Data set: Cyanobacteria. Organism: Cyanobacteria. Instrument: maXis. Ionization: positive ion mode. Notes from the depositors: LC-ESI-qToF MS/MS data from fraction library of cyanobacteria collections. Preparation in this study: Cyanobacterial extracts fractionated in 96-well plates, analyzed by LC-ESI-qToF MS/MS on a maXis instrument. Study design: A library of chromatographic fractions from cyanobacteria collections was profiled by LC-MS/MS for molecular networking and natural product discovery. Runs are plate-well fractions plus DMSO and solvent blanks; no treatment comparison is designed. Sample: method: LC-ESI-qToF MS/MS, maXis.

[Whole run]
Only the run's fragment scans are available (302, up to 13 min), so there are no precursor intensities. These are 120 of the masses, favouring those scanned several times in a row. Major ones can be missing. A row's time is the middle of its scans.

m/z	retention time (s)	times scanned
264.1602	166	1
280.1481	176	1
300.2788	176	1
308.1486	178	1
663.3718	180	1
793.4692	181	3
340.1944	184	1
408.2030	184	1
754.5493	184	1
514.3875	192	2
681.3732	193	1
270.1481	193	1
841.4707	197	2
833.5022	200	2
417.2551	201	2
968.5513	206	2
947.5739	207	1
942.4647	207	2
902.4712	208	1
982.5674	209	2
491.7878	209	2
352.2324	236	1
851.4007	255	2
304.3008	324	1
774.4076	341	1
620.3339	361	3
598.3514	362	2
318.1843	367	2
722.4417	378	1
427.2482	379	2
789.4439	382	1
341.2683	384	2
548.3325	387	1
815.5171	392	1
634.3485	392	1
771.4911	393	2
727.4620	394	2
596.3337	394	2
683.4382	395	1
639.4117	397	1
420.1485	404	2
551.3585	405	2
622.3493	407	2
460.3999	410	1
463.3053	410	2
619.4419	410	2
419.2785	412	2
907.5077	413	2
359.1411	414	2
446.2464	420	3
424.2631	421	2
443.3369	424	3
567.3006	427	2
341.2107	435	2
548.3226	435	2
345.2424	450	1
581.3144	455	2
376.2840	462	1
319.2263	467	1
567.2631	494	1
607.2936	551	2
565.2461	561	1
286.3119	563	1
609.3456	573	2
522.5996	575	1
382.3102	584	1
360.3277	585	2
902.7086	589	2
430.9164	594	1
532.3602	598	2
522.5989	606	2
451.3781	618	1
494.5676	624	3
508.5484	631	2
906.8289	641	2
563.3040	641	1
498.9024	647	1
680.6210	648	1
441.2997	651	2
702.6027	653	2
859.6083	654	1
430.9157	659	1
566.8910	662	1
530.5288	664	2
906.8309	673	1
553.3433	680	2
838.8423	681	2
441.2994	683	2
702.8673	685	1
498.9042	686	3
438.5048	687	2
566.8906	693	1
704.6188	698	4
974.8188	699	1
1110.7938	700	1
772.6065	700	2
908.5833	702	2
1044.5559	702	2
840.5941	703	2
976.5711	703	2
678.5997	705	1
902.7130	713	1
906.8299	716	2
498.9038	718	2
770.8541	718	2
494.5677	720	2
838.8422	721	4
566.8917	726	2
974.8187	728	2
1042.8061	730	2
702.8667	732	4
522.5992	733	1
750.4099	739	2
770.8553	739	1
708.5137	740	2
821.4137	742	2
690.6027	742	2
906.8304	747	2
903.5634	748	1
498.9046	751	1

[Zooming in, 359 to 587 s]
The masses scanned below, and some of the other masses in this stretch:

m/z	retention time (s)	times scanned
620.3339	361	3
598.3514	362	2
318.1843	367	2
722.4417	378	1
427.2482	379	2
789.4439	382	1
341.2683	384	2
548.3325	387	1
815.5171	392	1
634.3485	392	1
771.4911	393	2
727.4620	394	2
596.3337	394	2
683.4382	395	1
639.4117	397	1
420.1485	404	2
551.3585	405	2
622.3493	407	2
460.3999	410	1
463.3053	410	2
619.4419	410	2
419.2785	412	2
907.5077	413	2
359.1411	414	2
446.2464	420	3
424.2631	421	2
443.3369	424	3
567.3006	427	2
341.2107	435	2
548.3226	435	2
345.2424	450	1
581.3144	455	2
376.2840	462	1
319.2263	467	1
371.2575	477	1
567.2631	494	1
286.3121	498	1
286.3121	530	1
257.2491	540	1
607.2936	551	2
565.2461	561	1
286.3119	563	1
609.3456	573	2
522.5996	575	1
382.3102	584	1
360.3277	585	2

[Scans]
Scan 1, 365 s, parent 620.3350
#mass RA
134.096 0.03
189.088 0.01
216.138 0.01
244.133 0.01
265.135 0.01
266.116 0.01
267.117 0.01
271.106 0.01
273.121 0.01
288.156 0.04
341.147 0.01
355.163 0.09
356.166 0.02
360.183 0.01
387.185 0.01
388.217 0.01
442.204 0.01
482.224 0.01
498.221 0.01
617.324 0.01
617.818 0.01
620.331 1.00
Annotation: Tentatively Yanucamide A, C#CCCCC1OC(=O)CCNC(=O)C(Cc2ccccc2)N(C)C(=O)C(C(C)C)OC(=O)C(C(C)C)NC(=O)C1(C)C (C33H47N3O7, [M+Na]+). Estimated probability 0.56. Class: Peptidomimetics.
Chance of each structure for C33H47N3O7 [M+Na]+:
- 0.56 Yanucamide A, C#CCCCC1OC(=O)CCNC(=O)C(Cc2ccccc2)N(C)C(=O)C(C(C)C)OC(=O)C(C(C)C)NC(=O)C1(C)C
- 0.44 something else
Annotated peaks:
- 620.331 = C33H47N3NaO7+ (precursor)
- 442.204 = C26H29NNaO4+
- 387.185 = C19H28N2NaO5+
- 265.135 = C17H17N2O+
- 134.096 = C9H12N+

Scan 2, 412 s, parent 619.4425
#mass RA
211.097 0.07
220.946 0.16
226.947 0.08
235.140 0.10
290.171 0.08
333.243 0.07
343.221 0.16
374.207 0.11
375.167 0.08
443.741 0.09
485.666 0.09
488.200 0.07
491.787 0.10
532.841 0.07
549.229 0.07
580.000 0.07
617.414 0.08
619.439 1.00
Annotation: Tentative composition C31H64NaO10+. This ion alone may not settle the call.

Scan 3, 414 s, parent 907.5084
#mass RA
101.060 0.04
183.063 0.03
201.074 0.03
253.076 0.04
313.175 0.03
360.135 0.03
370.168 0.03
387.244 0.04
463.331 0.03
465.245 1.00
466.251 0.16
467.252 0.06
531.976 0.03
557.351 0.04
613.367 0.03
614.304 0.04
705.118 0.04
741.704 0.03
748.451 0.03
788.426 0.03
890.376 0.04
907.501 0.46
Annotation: Tentative composition C46H76NaO16+. Estimated probability 0.58.

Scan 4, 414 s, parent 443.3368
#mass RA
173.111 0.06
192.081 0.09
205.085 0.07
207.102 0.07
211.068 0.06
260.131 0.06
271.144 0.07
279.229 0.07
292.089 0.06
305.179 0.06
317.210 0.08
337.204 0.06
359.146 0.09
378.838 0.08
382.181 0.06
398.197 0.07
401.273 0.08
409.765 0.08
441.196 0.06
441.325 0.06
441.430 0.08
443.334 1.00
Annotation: Tentative composition C23H48NaO6+. This ion alone may not settle the call.

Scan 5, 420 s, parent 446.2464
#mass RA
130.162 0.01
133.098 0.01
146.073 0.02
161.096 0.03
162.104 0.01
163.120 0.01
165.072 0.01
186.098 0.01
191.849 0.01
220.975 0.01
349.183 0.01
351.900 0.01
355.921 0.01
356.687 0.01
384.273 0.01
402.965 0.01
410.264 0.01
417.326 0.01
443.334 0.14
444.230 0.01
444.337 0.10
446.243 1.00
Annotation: Ion formula C24H38ClNNaO3+; adduct and structure open. This ion alone may not settle the call.

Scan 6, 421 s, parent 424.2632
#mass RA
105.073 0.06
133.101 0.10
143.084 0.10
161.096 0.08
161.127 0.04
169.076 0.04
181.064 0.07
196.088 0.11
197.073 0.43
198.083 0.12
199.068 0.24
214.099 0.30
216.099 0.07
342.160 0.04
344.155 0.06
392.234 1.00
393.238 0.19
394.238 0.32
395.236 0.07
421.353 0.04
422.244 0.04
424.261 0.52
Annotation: [M+H]+ of C24H38ClNO3; a weak lead is CCCCCC(CC=CCCC(=O)NCC(=CCl)C1=C(C)CCC(C)C1=O)OC or something close to it. Estimated probability 0.53. Class: Prenol lipids.
Annotated peaks:
- 424.261 = C24H39ClNO3+ (precursor)
- 395.236 = C23H36ClO3+ (CH3N lost)
- 392.234 = C23H35ClNO2+ (CH4O lost)
- 214.099 = C11H17ClNO+
- 197.073 = C11H14ClO+
- 196.088 = C11H15ClN+
- 169.076 = C10H14Cl+
- 161.096 = C11H13O+
- 143.084 = C11H11+
- 133.101 = C10H13+

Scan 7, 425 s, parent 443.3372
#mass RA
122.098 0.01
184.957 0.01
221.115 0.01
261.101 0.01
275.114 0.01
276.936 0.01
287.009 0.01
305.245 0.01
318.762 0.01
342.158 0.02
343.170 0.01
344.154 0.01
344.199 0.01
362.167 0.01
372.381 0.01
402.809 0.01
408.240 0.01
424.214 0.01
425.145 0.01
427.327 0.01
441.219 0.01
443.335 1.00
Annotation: Tentative composition C23H48NaO6+. This ion alone may not settle the call.

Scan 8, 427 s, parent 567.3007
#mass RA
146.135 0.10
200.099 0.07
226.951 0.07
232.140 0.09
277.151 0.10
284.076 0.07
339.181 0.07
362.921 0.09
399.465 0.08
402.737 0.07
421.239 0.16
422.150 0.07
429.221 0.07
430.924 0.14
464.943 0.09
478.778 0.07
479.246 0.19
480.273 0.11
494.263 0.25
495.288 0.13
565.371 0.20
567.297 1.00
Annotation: Tentative composition C34H39N4O4+. A better scan would help confirm this. Estimated probability 0.68.
Annotated peaks:
- 567.297 = C34H39N4O4+ (precursor)
- 494.263 = C33H36NO3+ (CH3N3O lost)
- 479.246 = C30H31N4O2+ (C4H8O2 lost)
- 422.150 = C26H20N3O3+
- 421.239 = C28H29N4+
- 339.181 = C19H23N4O2+
- 277.151 = C15H21N2O3+

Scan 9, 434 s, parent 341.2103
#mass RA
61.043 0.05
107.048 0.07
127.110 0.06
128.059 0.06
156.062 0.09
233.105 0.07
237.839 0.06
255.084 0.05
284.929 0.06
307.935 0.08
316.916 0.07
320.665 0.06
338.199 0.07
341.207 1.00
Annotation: Tentative composition C20H30NaO3+. This ion alone may not settle the call.

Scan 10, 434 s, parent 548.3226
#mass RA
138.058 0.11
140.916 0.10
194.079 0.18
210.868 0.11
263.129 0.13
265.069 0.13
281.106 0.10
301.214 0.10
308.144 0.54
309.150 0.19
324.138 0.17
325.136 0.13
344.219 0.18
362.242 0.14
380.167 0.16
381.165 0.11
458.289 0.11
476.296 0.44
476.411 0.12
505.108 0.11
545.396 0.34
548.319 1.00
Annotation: Tentative composition C28H47NNaO8+. Estimated probability 0.52.
Chance of each structure for C28H47NO8 [M+Na]+:
- 0.38 Tumonoic Acid B, CCCCCCCC=C(C)C(O)C(C)C(=O)N1CCCC1C(=O)OC(C(=O)OC(C)C(=O)O)C(C)CC
- 0.62 something else
Annotated peaks:
- 548.319 = C28H47NNaO8+ (precursor)
- 324.138 = C14H23NNaO6+
- 308.144 = C14H23NNaO5+
- 263.129 = C15H19O4+

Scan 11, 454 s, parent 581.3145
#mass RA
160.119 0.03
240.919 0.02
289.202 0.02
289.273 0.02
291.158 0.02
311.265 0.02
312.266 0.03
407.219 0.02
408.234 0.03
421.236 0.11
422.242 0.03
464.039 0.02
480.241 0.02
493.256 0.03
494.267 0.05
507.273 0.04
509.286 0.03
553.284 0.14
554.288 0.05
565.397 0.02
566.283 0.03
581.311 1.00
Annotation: Likely formula C35H40N4O4 ([M+H]+, ion C35H41N4O4+). A better scan would help confirm this. Estimated probability 0.70.
Annotated peaks:
- 581.311 = C35H41N4O4+ (precursor)
- 553.284 = C33H37N4O4+ (C2H4 lost)
- 509.286 = C32H37N4O2+ (C3H4O2 lost)
- 507.273 = C32H35N4O2+ (C3H6O2 lost)
- 494.267 = C33H36NO3+ (C2H5N3O lost)
- 493.256 = C31H33N4O2+ (C4H8O2 lost)
- 480.241 = C34H30N3+
- 422.242 = C25H32N3O3+
- 408.234 = C29H30NO+
- 289.202 = C16H25N4O+

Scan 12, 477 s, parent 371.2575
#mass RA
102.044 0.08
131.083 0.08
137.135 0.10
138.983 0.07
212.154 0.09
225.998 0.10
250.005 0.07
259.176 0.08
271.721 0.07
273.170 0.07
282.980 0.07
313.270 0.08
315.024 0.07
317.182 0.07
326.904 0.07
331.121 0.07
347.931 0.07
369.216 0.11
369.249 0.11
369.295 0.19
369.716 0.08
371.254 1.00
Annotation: Tentative composition C24H35O3+. A better scan would help confirm this.

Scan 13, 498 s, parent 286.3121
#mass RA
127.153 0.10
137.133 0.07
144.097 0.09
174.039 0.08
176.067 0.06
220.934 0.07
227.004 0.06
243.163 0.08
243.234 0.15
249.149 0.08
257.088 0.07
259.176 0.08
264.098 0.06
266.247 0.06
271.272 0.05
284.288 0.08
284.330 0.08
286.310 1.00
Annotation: Tentative composition C18H40NO+. A better scan would help confirm this.

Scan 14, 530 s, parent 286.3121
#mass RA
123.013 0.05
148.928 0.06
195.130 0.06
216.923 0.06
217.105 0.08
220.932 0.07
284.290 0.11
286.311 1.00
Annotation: Tentative composition C18H40NO+. A better scan would help confirm this.

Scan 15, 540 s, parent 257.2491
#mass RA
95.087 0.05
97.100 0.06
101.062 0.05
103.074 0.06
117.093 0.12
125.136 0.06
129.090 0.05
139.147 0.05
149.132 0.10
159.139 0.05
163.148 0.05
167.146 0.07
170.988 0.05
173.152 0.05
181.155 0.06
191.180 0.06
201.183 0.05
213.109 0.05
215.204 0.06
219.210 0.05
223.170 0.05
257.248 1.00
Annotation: Tentative composition C16H33O2+.

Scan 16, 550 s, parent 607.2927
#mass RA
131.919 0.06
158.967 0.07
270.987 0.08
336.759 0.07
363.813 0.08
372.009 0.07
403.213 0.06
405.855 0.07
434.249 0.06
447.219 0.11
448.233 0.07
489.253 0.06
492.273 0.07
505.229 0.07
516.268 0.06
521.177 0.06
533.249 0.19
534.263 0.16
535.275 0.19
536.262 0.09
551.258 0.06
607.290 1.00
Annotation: Tentative composition C36H39N4O5+. This ion alone may not settle the call. Estimated probability 0.69.
Annotated peaks:
- 607.290 = C36H39N4O5+ (precursor)
- 551.258 = C34H35N2O5+ (C2H4N2 lost)
- 535.275 = C33H35N4O3+ (C3H4O2 lost)
- 534.263 = C35H36NO4+ (CH3N3O lost)
- 521.177 = C30H25N4O5+ (C6H14 lost)
- 516.268 = C34H34N3O2+ (C2H5NO3 lost)
- 448.233 = C30H30N3O+
- 434.249 = C31H32NO+

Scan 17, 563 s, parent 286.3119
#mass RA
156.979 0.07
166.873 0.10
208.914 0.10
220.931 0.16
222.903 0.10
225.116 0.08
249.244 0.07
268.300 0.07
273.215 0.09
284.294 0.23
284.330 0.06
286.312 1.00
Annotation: Ion formula C18H40NO+; adduct and structure open. A better scan would help confirm this.

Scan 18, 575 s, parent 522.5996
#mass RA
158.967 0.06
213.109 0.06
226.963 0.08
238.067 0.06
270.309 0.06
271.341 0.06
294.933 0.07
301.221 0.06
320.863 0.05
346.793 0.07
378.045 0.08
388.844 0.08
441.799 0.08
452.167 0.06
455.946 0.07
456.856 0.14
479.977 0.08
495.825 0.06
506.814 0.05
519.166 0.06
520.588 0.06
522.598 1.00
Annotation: Tentative composition C36H76N+. A better scan would help confirm this.

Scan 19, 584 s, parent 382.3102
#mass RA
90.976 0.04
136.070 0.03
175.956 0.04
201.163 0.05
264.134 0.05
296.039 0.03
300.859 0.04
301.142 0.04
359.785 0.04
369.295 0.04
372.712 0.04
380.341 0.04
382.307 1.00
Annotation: Tentative composition C24H41NNaO+. This ion alone may not settle the call.

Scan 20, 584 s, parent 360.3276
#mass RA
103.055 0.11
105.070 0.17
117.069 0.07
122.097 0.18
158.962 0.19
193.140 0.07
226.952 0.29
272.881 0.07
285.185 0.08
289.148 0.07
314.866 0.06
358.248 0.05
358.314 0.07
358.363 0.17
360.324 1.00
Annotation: Tentative composition C24H42NO+. A better scan would help confirm this.

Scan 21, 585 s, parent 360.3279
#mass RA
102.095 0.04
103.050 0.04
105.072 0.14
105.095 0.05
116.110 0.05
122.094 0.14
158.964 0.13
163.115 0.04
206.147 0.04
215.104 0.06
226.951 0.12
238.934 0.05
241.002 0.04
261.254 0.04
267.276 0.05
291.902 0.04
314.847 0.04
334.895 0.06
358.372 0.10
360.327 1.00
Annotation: Tentative composition C24H42NO+. A better scan would help confirm this.

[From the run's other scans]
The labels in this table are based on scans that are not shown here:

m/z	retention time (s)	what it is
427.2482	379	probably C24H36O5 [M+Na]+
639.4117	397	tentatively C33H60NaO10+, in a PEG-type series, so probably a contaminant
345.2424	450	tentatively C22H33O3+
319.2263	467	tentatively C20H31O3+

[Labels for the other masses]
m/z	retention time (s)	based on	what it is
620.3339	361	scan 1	tentatively Yanucamide A, C33H47N3O7 [M+Na]+
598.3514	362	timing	probably [M+H]+ of the molecule that gives 620.3339 (tentatively Yanucamide A)
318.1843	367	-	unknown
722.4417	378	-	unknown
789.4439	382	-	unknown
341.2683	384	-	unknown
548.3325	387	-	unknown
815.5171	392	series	probably a PEG-type polymer or detergent, one of a series with steps of C2H4O
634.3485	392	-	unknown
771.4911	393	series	probably a PEG-type polymer or detergent, one of a series with steps of C2H4O
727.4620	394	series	probably a PEG-type polymer or detergent, one of a series with steps of C2H4O
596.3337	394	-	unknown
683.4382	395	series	probably a PEG-type polymer or detergent, one of a series with steps of C2H4O
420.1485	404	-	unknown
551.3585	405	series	probably a PEG-type polymer or detergent, one of a series with steps of C2H4O
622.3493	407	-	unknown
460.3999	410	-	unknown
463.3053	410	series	probably a PEG-type polymer or detergent, one of a series with steps of C2H4O
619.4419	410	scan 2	tentatively C31H64NaO10+
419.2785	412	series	probably a PEG-type polymer or detergent, one of a series with steps of C2H4O
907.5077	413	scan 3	tentatively C46H76NaO16+
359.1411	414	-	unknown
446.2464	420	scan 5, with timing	probably [M+Na]+ of the molecule that gives 424.2631 (C24H38ClNO3)
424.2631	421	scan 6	tentatively CCCCCC(CC=CCCC(=O)NCC(=CCl)C1=C(C)CCC(C)C1=O)OC or an isomer, C24H38ClNO3 [M+H]+
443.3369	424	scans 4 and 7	tentatively C23H48NaO6+
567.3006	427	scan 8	tentatively C34H39N4O4+
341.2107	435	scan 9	tentatively C20H30NaO3+
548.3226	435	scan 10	tentatively C28H47NNaO8+
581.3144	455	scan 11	probably C35H40N4O4 [M+H]+
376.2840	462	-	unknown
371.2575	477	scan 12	tentatively C24H35O3+
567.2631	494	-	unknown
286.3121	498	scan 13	tentatively C18H40NO+
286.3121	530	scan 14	tentatively C18H40NO+
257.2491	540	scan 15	tentatively C16H33O2+
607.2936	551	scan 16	tentatively C36H39N4O5+
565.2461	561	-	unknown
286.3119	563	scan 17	probably C18H40NO+
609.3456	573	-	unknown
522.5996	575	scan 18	tentatively C36H76N+
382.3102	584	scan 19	tentatively C24H41NNaO+
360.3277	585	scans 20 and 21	tentatively C24H42NO+

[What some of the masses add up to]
- At 361 s, 2 masses probably come from one molecule, tentatively Yanucamide A (C33H47N3O7): 620.3339 [M+Na]+ and 598.3514 [M+H]+.
- At 421 s, 2 masses probably come from one molecule, tentatively CCCCCC(CC=CCCC(=O)NCC(=CCl)C1=C(C)CCC(C)C1=O)OC or an isomer (C24H38ClNO3): 424.2631 [M+H]+ and 446.2464 [M+Na]+.